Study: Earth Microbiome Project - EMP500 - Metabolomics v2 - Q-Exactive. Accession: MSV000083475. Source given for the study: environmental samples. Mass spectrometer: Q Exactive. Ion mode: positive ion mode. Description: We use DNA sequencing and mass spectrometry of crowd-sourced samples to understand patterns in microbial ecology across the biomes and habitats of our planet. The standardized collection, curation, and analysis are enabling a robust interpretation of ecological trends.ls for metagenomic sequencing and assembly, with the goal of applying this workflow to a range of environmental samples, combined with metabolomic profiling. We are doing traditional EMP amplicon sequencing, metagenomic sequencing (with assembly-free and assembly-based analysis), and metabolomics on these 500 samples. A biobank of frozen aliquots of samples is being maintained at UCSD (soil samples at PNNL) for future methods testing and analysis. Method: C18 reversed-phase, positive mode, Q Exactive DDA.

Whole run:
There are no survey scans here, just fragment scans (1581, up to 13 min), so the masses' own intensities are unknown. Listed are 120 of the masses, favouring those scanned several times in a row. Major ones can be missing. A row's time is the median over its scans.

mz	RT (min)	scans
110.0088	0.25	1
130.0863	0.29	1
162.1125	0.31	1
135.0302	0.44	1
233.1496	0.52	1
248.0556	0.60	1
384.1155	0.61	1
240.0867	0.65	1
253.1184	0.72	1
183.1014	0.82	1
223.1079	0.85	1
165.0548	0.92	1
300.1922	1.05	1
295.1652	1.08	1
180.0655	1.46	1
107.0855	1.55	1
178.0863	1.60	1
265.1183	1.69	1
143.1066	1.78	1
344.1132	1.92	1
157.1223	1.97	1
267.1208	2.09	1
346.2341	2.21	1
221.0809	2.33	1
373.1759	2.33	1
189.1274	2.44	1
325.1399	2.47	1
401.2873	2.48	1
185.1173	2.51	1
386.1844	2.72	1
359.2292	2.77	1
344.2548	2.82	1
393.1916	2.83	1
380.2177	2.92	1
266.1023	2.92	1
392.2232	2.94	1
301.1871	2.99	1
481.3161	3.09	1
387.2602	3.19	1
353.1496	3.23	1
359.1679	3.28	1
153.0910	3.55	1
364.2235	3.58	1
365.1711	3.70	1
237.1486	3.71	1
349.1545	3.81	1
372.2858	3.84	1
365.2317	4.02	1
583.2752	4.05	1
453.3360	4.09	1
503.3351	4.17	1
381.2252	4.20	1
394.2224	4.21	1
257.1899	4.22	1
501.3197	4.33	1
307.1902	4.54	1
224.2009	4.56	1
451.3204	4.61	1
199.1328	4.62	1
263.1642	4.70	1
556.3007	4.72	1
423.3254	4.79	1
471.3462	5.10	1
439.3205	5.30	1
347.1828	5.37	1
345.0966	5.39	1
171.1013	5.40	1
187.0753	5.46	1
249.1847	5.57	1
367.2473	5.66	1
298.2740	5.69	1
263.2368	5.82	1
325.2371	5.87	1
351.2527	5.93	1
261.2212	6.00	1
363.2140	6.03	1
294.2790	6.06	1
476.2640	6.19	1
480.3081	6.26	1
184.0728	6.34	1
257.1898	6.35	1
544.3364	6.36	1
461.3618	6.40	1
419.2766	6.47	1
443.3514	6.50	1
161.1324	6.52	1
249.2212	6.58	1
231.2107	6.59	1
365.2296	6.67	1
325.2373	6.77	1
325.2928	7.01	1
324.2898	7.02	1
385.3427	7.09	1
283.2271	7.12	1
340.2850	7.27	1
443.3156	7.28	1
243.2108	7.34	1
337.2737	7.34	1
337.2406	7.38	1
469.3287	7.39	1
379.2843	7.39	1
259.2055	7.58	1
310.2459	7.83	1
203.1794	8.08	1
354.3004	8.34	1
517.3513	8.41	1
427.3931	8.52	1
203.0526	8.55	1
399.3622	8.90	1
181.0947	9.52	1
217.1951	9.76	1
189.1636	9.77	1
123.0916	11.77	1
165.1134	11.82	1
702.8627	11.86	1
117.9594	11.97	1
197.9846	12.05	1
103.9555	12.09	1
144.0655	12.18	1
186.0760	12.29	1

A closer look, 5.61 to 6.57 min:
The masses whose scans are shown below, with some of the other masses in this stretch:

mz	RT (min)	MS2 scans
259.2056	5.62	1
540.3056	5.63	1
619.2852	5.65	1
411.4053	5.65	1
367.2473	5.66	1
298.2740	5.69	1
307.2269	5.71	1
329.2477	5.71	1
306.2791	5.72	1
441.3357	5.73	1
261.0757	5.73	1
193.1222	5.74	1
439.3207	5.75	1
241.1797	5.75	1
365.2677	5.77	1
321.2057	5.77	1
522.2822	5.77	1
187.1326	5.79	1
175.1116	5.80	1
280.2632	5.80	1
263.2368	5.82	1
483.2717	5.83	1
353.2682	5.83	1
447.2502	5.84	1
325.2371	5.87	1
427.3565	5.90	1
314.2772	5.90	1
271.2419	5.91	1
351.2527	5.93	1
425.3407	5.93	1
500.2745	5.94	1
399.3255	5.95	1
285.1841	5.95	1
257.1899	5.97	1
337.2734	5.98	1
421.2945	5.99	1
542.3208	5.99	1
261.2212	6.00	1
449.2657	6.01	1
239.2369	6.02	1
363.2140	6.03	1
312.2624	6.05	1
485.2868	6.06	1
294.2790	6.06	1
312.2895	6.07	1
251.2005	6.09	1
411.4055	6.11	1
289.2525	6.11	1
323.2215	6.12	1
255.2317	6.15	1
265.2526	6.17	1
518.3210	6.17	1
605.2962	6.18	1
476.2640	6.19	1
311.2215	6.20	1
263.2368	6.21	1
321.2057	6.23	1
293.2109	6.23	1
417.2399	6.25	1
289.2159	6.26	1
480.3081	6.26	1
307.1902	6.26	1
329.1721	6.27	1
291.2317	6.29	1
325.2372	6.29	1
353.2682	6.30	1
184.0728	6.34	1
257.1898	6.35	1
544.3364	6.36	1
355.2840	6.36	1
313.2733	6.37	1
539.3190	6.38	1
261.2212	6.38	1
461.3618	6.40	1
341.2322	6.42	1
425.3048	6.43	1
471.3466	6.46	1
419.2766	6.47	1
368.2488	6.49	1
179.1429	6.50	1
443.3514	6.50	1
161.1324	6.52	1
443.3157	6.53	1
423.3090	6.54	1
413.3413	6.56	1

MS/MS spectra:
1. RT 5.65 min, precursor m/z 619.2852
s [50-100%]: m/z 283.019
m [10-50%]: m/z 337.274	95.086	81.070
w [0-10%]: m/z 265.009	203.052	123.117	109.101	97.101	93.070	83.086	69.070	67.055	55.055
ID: [M+Na]+ of LPI 18:2, C27H49O12P.
Fragment ions:
337.274 C21H37O3+
283.019 C6H13NaO9P+
265.009 C6H11NaO8P+
203.052 C6H12NaO6+
109.101 C8H13+
95.086 C7H11+
83.086 C6H11+
81.070 C6H9+
69.070 C5H9+
67.055 C5H7+
55.055 C4H7+

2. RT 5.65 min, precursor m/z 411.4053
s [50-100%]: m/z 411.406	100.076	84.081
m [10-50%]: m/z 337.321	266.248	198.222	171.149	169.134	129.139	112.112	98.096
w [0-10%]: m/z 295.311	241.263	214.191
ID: Ion C24H51N4O+, likely [M+H]+ of C24H50N4O; structure open.
Fragment ions:
411.406 C24H51N4O+ (precursor)
337.321 C21H41N2O+ (loss of C3H10N2)
295.311 C19H39N2+ (loss of C5H12N2O)
266.248 C17H32NO+ (loss of C7H19N3)
241.263 C15H33N2+ (loss of C9H18N2O)
214.191 C11H24N3O+ (loss of C13H27N)
198.222 C13H28N+
171.149 C9H19N2O+
169.134 C9H17N2O+
129.139 C7H17N2+
112.112 C7H14N+
100.076 C5H10NO+
98.096 C6H12N+
84.081 C5H10N+
Candidates for C24H50N4O [M+H]+, with the chance of each:
8-undecyl-1,5,9,13-tetrazacycloheptadecan-6-one, CCCCCCCCCCCC1CC(=O)NCCCNCCCCNCCCN1 (18%)
other (82%)

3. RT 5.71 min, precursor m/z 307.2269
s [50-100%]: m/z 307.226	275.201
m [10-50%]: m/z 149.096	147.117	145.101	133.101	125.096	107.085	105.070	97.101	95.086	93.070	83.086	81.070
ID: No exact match. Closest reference: FA 18:2;O3 ([M+H-2H2O]+ 293.2111), shifted by +14.0157 (+CH2). Ion formula C19H31O3+. Most simply one more CH2 (methylated form or homolog), position undetermined. Treat the relationship as a lead only.
Fragment ions:
307.226 C19H31O3+ (precursor)
275.201 C18H27O2+ (loss of CH4O)
149.096 C10H13O+ (loss of C9H18O2)
145.101 C11H13+ (loss of C8H18O3)
125.096 C8H13O+ (loss of C11H18O2)
107.085 C8H11+
105.070 C8H9+
97.101 C7H13+
95.086 C7H11+
93.070 C7H9+
83.086 C6H11+
81.070 C6H9+

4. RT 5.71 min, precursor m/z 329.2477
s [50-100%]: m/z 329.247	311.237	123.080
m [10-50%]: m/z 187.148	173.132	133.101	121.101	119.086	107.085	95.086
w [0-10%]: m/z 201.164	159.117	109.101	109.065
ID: The ion is C22H33O2+.
Fragment ions:
329.247 C22H33O2+ (precursor)
311.237 C22H31O+ (loss of H2O)
201.164 C15H21+ (loss of C7H12O2)
187.148 C14H19+ (loss of C8H14O2)
173.132 C13H17+ (loss of C9H16O2)
159.117 C12H15+ (loss of C10H18O2)
123.080 C8H11O+
119.086 C9H11+
109.101 C8H13+
109.065 C7H9O+
107.085 C8H11+
95.086 C7H11+

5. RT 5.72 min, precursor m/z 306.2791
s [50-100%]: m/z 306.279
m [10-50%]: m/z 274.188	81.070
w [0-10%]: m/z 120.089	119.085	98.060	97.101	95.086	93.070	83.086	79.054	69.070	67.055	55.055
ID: Ion formula probably C20H36NO+.
Fragment ions:
306.279 C20H36NO+ (precursor)
119.085 C9H11+ (loss of C11H25NO)
98.060 C5H8NO+
97.101 C7H13+
95.086 C7H11+
93.070 C7H9+
83.086 C6H11+
81.070 C6H9+
79.054 C6H7+
69.070 C5H9+
67.055 C5H7+
55.055 C4H7+

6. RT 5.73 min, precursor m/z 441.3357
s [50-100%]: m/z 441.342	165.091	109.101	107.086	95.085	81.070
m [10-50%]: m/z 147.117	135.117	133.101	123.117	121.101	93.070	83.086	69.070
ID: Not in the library, but it fragments like Ergosterol peroxide (CC(C)C(C)C=CC(C)C1CCC2C1(C)CCC1C23C=CC2(CC(O)CCC12C)OO3) offset by +12.0000 = +C. Formula C29H44O3, [M+H]+. The link is tentative.
Fragment ions:
123.117 C9H15+
109.101 C8H13+
107.086 C8H11+
95.085 C7H11+
93.070 C7H9+
83.086 C6H11+
81.070 C6H9+
69.070 C5H9+

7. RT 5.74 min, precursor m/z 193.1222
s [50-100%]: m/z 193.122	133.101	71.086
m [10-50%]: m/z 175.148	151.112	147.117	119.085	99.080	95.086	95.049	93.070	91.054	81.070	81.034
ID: The ion is C12H17O2+.
Fragment ions:
193.122 C12H17O2+ (precursor)
151.112 C10H15O+ (loss of C2H2O)
119.085 C9H11+ (loss of C3H6O2)
99.080 C6H11O+ (loss of C6H6O)
95.086 C7H11+ (loss of C5H6O2)
95.049 C6H7O+ (loss of C6H10O)
93.070 C7H9+ (loss of C5H8O2)
91.054 C7H7+ (loss of C5H10O2)
81.070 C6H9+ (loss of C6H8O2)
81.034 C5H5O+ (loss of C7H12O)
71.086 C5H11+ (loss of C7H6O2)

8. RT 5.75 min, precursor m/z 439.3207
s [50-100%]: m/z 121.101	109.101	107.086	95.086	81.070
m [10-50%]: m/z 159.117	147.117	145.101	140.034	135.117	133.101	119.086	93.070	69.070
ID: The ion is C29H43O3+.
Fragment ions:
159.117 C12H15+
145.101 C11H13+
119.086 C9H11+
109.101 C8H13+
107.086 C8H11+
95.086 C7H11+
93.070 C7H9+
81.070 C6H9+
69.070 C5H9+

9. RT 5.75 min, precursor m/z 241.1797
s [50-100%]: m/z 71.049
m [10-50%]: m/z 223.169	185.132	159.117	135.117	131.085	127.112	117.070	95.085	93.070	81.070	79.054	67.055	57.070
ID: The ion is C14H25O3+.
Fragment ions:
223.169 C14H23O2+ (loss of H2O)
159.117 C12H15+
131.085 C10H11+
127.112 C8H15O+ (loss of C6H10O2)
117.070 C9H9+
95.085 C7H11+ (loss of C7H14O3)
93.070 C7H9+ (loss of C7H16O3)
81.070 C6H9+ (loss of C8H16O3)
79.054 C6H7+ (loss of C8H18O3)
71.049 C4H7O+ (loss of C10H18O2)
67.055 C5H7+ (loss of C9H18O3)
57.070 C4H9+ (loss of C10H16O3)

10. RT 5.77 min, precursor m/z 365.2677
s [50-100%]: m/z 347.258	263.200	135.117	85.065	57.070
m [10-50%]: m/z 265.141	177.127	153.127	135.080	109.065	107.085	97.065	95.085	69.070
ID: The ion is C22H37O4+.
Fragment ions:
347.258 C22H35O3+ (loss of H2O)
263.200 C17H27O2+ (loss of C5H10O2)
177.127 C12H17O+ (loss of C10H20O3)
153.127 C10H17O+
135.080 C9H11O+
109.065 C7H9O+
107.085 C8H11+
97.065 C6H9O+
95.085 C7H11+
85.065 C5H9O+
69.070 C5H9+
57.070 C4H9+

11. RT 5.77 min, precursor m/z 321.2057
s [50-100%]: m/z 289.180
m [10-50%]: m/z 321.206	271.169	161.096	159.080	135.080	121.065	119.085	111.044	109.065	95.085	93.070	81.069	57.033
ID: The ion is C19H29O4+.
Fragment ions:
321.206 C19H29O4+ (precursor)
289.180 C18H25O3+ (loss of CH4O)
271.169 C18H23O2+
161.096 C11H13O+ (loss of C8H16O3)
159.080 C11H11O+ (loss of C8H18O3)
135.080 C9H11O+ (loss of C10H18O3)
121.065 C8H9O+
119.085 C9H11+
111.044 C6H7O2+
109.065 C7H9O+
95.085 C7H11+
93.070 C7H9+
81.069 C6H9+
57.033 C3H5O+
Candidates for C19H28O4 [M+H]+, with the chance of each:
CCC(=O)C=CC1=C(CCCCCCCC(=O)OC)C(=O)CC1 (11%)
CCC1=C(C=CC(=O)CCCCCCCC(=O)OC)CCC1=O (8%)
other (81%)

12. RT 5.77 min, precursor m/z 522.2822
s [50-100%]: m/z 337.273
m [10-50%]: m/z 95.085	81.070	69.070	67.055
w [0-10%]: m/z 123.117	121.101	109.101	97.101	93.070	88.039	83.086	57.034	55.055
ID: The ion is C24H45NO9P+. Class: Glycerophospholipids.
Fragment ions:
337.273 C21H37O3+ (loss of C3H8NO6P)
123.117 C9H15+
109.101 C8H13+
97.101 C7H13+
95.085 C7H11+
93.070 C7H9+
88.039 C3H6NO2+
83.086 C6H11+
81.070 C6H9+
69.070 C5H9+
67.055 C5H7+
57.034 C3H5O+
55.055 C4H7+

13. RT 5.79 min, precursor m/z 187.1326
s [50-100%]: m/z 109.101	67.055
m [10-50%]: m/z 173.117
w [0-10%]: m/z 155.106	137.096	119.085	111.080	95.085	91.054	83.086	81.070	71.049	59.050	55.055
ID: The ion is C10H19O3+.
Fragment ions:
173.117 C9H17O3+ (loss of CH2)
155.106 C9H15O2+ (loss of CH4O)
137.096 C9H13O+
119.085 C9H11+
109.101 C8H13+ (loss of C2H6O3)
95.085 C7H11+ (loss of C3H8O3)
83.086 C6H11+ (loss of C4H8O3)
81.070 C6H9+ (loss of C4H10O3)
67.055 C5H7+ (loss of C5H12O3)
59.050 C3H7O+ (loss of C7H12O2)

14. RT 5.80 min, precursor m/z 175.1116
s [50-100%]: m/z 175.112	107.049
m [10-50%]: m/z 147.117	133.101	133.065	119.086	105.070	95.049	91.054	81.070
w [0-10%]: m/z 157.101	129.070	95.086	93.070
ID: The ion is C12H15O+.
Fragment ions:
175.112 C12H15O+ (precursor)
157.101 C12H13+ (loss of H2O)
133.065 C9H9O+ (loss of C3H6)
129.070 C10H9+ (loss of C2H6O)
119.086 C9H11+ (loss of C3H4O)
107.049 C7H7O+ (loss of C5H8)
105.070 C8H9+ (loss of C4H6O)
95.086 C7H11+ (loss of C5H4O)
95.049 C6H7O+ (loss of C6H8)
93.070 C7H9+ (loss of C5H6O)
91.054 C7H7+ (loss of C5H8O)
81.070 C6H9+ (loss of C6H6O)

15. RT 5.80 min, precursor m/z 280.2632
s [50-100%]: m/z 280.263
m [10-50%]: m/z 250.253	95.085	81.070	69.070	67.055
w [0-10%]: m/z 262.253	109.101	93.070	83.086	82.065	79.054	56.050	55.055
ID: The ion is C18H34NO+.
Fragment ions:
280.263 C18H34NO+ (precursor)
262.253 C18H32N+ (loss of H2O)
250.253 C17H32N+ (loss of CH2O)
109.101 C8H13+ (loss of C10H21NO)
95.085 C7H11+ (loss of C11H23NO)
93.070 C7H9+ (loss of C11H25NO)
83.086 C6H11+ (loss of C12H23NO)
82.065 C5H8N+ (loss of C13H26O)
81.070 C6H9+ (loss of C12H25NO)
79.054 C6H7+
69.070 C5H9+
67.055 C5H7+
56.050 C3H6N+
55.055 C4H7+

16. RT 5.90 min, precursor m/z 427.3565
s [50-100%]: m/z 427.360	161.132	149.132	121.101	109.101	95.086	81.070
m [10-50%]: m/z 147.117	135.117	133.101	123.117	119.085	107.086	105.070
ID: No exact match. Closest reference: Allobetulin, CC1(C)CCC23CCC4(C)C(CCC5C6(C)CCC(O)C(C)(C)C6CCC54C)C2C1OC3 ([M+H]+ 443.3884), shifted by -16.0313 (-CH4). Ion C29H47O2+, neutral C29H46O2. The link is tentative.
Fragment ions:
427.360 C29H47O2+ (precursor)
161.132 C12H17+
149.132 C11H17+
123.117 C9H15+
119.085 C9H11+
109.101 C8H13+
107.086 C8H11+
105.070 C8H9+
95.086 C7H11+
81.070 C6H9+

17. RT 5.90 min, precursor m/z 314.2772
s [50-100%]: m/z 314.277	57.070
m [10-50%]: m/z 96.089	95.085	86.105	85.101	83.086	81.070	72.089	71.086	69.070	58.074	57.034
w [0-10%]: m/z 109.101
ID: The ion is C19H37O3+. Class: Fatty Acyls. The selected precursor is its M+1 isotope peak.

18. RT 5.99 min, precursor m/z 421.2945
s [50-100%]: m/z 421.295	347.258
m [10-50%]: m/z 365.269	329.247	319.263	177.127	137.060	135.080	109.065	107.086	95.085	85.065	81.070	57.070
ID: Ion formula probably C25H41O5+.
Fragment ions:
421.295 C25H41O5+ (precursor)
365.269 C22H37O4+ (loss of C3H4O)
347.258 C22H35O3+ (loss of C3H6O2)
329.247 C22H33O2+ (loss of C3H8O3)
319.263 C21H35O2+ (loss of C4H6O3)
177.127 C12H17O+
137.060 C8H9O2+
135.080 C9H11O+
109.065 C7H9O+
107.086 C8H11+
95.085 C7H11+
85.065 C5H9O+
81.070 C6H9+
57.070 C4H9+

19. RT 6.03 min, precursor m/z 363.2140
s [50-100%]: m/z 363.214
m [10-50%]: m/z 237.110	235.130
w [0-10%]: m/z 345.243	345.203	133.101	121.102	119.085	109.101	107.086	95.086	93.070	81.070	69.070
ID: Ion C19H32NaO5+, likely [M+Na]+ of C19H32O5; structure open.
Fragment ions:
363.214 C19H32NaO5+ (precursor)
345.203 C19H30NaO4+ (loss of H2O)
237.110 C11H18NaO4+ (loss of C8H14O)
235.130 C12H20NaO3+ (loss of C7H12O2)
119.085 C9H11+
109.101 C8H13+
107.086 C8H11+
95.086 C7H11+
93.070 C7H9+
81.070 C6H9+
69.070 C5H9+

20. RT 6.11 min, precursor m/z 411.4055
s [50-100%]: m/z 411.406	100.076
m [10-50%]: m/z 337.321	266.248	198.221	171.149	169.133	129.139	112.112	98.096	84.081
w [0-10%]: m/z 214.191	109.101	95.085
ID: Ion C24H51N4O+, likely [M+H]+ of C24H50N4O; structure open.
Fragment ions:
411.406 C24H51N4O+ (precursor)
337.321 C21H41N2O+ (loss of C3H10N2)
266.248 C17H32NO+ (loss of C7H19N3)
214.191 C11H24N3O+ (loss of C13H27N)
198.221 C13H28N+
171.149 C9H19N2O+
169.133 C9H17N2O+
129.139 C7H17N2+
112.112 C7H14N+
109.101 C8H13+
100.076 C5H10NO+
98.096 C6H12N+
95.085 C7H11+
84.081 C5H10N+
Candidates for C24H50N4O [M+H]+, with the chance of each:
8-undecyl-1,5,9,13-tetrazacycloheptadecan-6-one, CCCCCCCCCCCC1CC(=O)NCCCNCCCCNCCCN1 (18%)
other (82%)

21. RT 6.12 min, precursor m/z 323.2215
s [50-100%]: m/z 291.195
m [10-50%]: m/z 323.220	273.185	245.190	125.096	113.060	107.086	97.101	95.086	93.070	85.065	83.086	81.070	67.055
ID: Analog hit: FA 18:3;O2 | [M+H-H2O]+ | delta +30.0106 | +CH2O. That gives C19H31O4+. The link is tentative.
Fragment ions:
323.220 C19H31O4+ (precursor)
125.096 C8H13O+ (loss of C11H18O3)
113.060 C6H9O2+
107.086 C8H11+
97.101 C7H13+
95.086 C7H11+
93.070 C7H9+
85.065 C5H9O+
83.086 C6H11+
81.070 C6H9+
67.055 C5H7+

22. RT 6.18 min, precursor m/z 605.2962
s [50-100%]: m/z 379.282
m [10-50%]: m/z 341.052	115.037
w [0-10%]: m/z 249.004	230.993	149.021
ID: Ion C27H50NaO11S+, likely [M+Na]+ of C27H50O11S; structure open. Class: Glycerolipids.
Fragment ions:
379.282 C21H40NaO4+
249.004 C6H10NaO7S+
230.993 C6H8NaO6S+
149.021 C6H6NaO3+
115.037 C3H8NaO3+

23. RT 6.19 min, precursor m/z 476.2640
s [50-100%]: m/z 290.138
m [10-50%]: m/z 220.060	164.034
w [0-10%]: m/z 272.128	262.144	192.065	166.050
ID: Ion formula probably C26H38NO7+.
Fragment ions:
290.138 C16H20NO4+ (loss of C10H18O3)
262.144 C15H20NO3+
220.060 C11H10NO4+
192.065 C10H10NO3+
164.034 C8H6NO3+

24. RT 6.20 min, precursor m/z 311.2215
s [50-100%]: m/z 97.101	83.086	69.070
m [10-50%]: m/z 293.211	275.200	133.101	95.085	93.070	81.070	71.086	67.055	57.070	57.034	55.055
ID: The ion is C18H31O4+.
Fragment ions:
293.211 C18H29O3+ (loss of H2O)
275.200 C18H27O2+ (loss of 2 H2O)
97.101 C7H13+
95.085 C7H11+
93.070 C7H9+
83.086 C6H11+
81.070 C6H9+
71.086 C5H11+
69.070 C5H9+
67.055 C5H7+
57.070 C4H9+
57.034 C3H5O+
55.055 C4H7+

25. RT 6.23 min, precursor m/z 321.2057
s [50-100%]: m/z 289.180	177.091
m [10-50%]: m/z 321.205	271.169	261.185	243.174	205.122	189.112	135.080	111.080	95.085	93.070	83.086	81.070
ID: Ion C19H29O4+, likely [M+H]+ of C19H28O4; structure open.
Fragment ions:
321.205 C19H29O4+ (precursor)
289.180 C18H25O3+ (loss of CH4O)
271.169 C18H23O2+
261.185 C17H25O2+ (loss of C2H4O2)
243.174 C17H23O+ (loss of C2H6O3)
205.122 C13H17O2+ (loss of C6H12O2)
189.112 C9H17O4+ (loss of C10H12)
177.091 C11H13O2+ (loss of C8H16O2)
135.080 C9H11O+ (loss of C10H18O3)
111.080 C7H11O+
95.085 C7H11+
93.070 C7H9+
83.086 C6H11+
81.070 C6H9+
Candidates for C19H28O4 [M+H]+, with the chance of each:
CCC1=C(C=CC(=O)CCCCCCCC(=O)OC)CCC1=O (11%)
other (89%)

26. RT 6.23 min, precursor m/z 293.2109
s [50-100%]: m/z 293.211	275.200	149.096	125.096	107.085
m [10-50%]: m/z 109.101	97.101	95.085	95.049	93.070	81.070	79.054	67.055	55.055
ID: The ion is C18H29O3+. Class: Fatty Acyls.
Fragment ions:
293.211 C18H29O3+ (precursor)
275.200 C18H27O2+ (loss of H2O)
149.096 C10H13O+ (loss of C8H16O2)
125.096 C8H13O+ (loss of C10H16O2)
109.101 C8H13+ (loss of C10H16O3)
107.085 C8H11+ (loss of C10H18O3)
97.101 C7H13+ (loss of C11H16O3)
95.085 C7H11+ (loss of C11H18O3)
95.049 C6H7O+ (loss of C12H22O2)
93.070 C7H9+
81.070 C6H9+
79.054 C6H7+
67.055 C5H7+
55.055 C4H7+

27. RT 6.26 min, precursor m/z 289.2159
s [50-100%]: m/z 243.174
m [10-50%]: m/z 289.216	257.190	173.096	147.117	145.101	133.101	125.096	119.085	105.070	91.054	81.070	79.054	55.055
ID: The ion is C19H29O2+.
Fragment ions:
289.216 C19H29O2+ (precursor)
257.190 C18H25O+ (loss of CH4O)
243.174 C17H23O+ (loss of C2H6O)
173.096 C12H13O+ (loss of C7H16O)
145.101 C11H13+ (loss of C8H16O2)
125.096 C8H13O+ (loss of C11H16O)
119.085 C9H11+ (loss of C10H18O2)
105.070 C8H9+ (loss of C11H20O2)
91.054 C7H7+ (loss of C12H22O2)
81.070 C6H9+
79.054 C6H7+
55.055 C4H7+

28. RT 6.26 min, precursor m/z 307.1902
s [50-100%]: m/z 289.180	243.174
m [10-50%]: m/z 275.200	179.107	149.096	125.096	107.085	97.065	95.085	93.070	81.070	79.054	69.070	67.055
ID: A weak lead: FA 18:5;O2, C18H26O4, [M+H]+.
Fragment ions:
289.180 C18H25O3+ (loss of H2O)
243.174 C17H23O+ (loss of CH2O2 + H2O)
179.107 C11H15O2+ (loss of C7H12O2)
149.096 C10H13O+ (loss of C8H14O3)
125.096 C8H13O+ (loss of C10H14O3)
107.085 C8H11+
97.065 C6H9O+
95.085 C7H11+
93.070 C7H9+
81.070 C6H9+
79.054 C6H7+
69.070 C5H9+
67.055 C5H7+

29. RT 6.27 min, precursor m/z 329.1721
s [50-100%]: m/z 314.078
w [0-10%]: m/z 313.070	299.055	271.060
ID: Appears at about the same time as scan 28, and together they fit one molecule, C18H26O4, as [M+H]+ there and [M+Na]+ here. So this ion is probably C18H26NaO4+.

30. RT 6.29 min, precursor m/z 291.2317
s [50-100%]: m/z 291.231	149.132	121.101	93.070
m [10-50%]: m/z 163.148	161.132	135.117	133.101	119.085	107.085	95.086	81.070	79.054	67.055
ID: The ion is C19H31O2+. Class: Fatty Acyls.
Fragment ions:
291.231 C19H31O2+ (precursor)
163.148 C12H19+ (loss of C7H12O2)
161.132 C12H17+ (loss of C7H14O2)
149.132 C11H17+ (loss of C8H14O2)
119.085 C9H11+ (loss of C10H20O2)
107.085 C8H11+ (loss of C11H20O2)
95.086 C7H11+ (loss of C12H20O2)
93.070 C7H9+ (loss of C12H22O2)
81.070 C6H9+
79.054 C6H7+
67.055 C5H7+

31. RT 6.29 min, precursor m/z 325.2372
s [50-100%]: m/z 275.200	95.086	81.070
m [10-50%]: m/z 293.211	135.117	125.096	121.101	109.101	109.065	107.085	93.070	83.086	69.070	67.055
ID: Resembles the [M+H-H2O]+ spectrum of FA 18:2;O3 (m/z 311.2217); the precursor differs by +CH2. That gives C19H33O4+. Likely change: one more CH2 (methylated form or homolog). The formula is firmer than the structure.
Fragment ions:
293.211 C18H29O3+ (loss of CH4O)
275.200 C18H27O2+
125.096 C8H13O+
109.101 C8H13+
109.065 C7H9O+
107.085 C8H11+
95.086 C7H11+
93.070 C7H9+
83.086 C6H11+
81.070 C6H9+
69.070 C5H9+
67.055 C5H7+

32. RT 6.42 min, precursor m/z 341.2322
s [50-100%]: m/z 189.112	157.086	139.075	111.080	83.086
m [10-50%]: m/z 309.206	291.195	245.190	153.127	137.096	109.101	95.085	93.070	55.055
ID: The ion is C19H33O5+.
Fragment ions:
309.206 C18H29O4+ (loss of CH4O)
291.195 C18H27O3+
245.190 C17H25O+
189.112 C9H17O4+ (loss of C10H16O)
157.086 C8H13O3+ (loss of C11H20O2)
153.127 C10H17O+ (loss of C9H16O4)
139.075 C8H11O2+
137.096 C9H13O+
111.080 C7H11O+
109.101 C8H13+
95.085 C7H11+
93.070 C7H9+
83.086 C6H11+
55.055 C4H7+

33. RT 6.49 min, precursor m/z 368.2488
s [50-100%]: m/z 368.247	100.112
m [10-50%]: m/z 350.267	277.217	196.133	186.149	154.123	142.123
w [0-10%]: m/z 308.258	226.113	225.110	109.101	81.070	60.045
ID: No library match. Formula: undetermined. Low-mass fragments fit 154.123 C9H16NO+, 142.123 C8H16NO+, 109.101 C8H13+, 100.112 C6H14N+, 81.070 C6H9+.

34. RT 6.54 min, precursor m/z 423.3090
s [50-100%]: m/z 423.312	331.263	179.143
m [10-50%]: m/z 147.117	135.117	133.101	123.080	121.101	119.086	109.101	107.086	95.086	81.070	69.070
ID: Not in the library, but it fragments like MG 18:3 offset by +70.0419 = +C4H6O. Formula C25H42O5, [M+H]+. The formula is firmer than the structure.
Fragment ions:
423.312 C25H43O5+ (precursor)
331.263 C22H35O2+ (loss of C3H8O3)
179.143 C12H19O+
119.086 C9H11+
109.101 C8H13+
107.086 C8H11+
95.086 C7H11+
81.070 C6H9+
69.070 C5H9+

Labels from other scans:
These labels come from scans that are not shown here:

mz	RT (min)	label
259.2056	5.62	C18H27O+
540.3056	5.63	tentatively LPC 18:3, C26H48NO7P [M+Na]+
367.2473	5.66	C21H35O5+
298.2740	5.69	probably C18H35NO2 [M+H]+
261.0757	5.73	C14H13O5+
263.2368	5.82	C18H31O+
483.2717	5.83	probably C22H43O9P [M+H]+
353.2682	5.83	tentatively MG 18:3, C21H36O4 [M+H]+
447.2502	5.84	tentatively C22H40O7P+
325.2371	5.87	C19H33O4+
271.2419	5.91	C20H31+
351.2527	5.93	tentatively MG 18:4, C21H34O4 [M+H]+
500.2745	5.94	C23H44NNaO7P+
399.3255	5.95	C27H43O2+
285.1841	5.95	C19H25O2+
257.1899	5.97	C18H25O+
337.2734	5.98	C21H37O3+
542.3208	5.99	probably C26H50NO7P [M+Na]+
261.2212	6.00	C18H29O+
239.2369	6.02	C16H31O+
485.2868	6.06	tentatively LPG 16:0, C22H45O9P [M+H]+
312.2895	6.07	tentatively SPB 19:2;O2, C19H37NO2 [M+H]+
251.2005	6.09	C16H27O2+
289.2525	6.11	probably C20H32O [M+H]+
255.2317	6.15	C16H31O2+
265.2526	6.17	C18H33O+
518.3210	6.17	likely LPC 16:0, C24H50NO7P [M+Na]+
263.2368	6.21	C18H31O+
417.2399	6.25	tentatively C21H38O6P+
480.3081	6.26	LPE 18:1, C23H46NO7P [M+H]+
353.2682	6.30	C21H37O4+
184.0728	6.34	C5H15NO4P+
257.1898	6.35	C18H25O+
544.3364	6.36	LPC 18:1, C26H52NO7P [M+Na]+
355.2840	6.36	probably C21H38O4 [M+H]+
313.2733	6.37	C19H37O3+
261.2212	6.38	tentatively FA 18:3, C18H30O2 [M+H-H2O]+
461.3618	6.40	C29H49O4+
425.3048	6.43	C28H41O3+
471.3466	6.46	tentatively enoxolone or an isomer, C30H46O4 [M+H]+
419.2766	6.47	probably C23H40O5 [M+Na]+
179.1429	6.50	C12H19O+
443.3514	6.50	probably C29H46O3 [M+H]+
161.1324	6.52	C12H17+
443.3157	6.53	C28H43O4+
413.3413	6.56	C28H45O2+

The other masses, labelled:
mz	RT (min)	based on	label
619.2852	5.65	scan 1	LPI 18:2, C27H49O12P [M+Na]+
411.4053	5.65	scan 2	probably C24H50N4O [M+H]+
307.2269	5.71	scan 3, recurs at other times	C19H31O3+ (perhaps background, or a peak's tail)
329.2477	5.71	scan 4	C22H33O2+
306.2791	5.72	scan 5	tentatively C20H36NO+
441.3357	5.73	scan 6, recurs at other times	probably C29H44O3 [M+H]+ (perhaps background, or a peak's tail)
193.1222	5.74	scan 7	C12H17O2+
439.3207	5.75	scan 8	C29H43O3+
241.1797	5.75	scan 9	C14H25O3+
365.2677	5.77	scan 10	C22H37O4+
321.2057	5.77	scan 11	C19H29O4+
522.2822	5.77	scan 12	C24H45NO9P+
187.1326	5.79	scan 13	C10H19O3+
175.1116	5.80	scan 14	C12H15O+
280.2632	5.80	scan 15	C18H34NO+
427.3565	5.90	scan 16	probably C29H46O2 [M+H]+
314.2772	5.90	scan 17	perhaps an isotope peak of C19H37O3+
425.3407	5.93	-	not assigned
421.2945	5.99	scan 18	tentatively C25H41O5+
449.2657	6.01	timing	probably [M+H-2H2O]+ of the molecule that gives 485.2868 (tentatively LPG 16:0)
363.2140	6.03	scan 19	probably C19H32O5 [M+Na]+
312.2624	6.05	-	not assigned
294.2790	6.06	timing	probably [M+H-H2O]+ of the molecule that gives 312.2895 (tentatively SPB 19:2;O2)
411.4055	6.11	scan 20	probably C24H50N4O [M+H]+
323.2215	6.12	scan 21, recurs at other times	C19H31O4+ (perhaps background, or a peak's tail)
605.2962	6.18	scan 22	probably C27H50O11S [M+Na]+
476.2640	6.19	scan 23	tentatively C26H38NO7+
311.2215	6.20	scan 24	C18H31O4+
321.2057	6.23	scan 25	probably C19H28O4 [M+H]+
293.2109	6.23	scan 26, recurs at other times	C18H29O3+ (perhaps background, or a peak's tail)
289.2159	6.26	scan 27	C19H29O2+
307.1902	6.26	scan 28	tentatively FA 18:5;O2, C18H26O4 [M+H]+
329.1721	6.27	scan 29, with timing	probably [M+Na]+ of the molecule that gives 307.1902 (tentatively FA 18:5;O2)
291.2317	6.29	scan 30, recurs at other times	C19H31O2+ (perhaps background, or a peak's tail)
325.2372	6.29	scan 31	C19H33O4+
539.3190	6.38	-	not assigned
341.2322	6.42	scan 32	C19H33O5+
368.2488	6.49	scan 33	not assigned
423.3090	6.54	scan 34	probably C25H42O5 [M+H]+

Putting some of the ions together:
- At 6.06 min, 2 masses probably come from one molecule, tentatively LPG 16:0 (C22H45O9P): 485.2868 [M+H]+ and 449.2657 [M+H-2H2O]+.
- At 6.07 min, 2 masses probably come from one molecule, tentatively SPB 19:2;O2 (C19H37NO2): 312.2895 [M+H]+ and 294.2790 [M+H-H2O]+.
- At 6.26 min, 2 masses probably come from one molecule, tentatively FA 18:5;O2 (C18H26O4): 307.1902 [M+H]+ and 329.1721 [M+Na]+.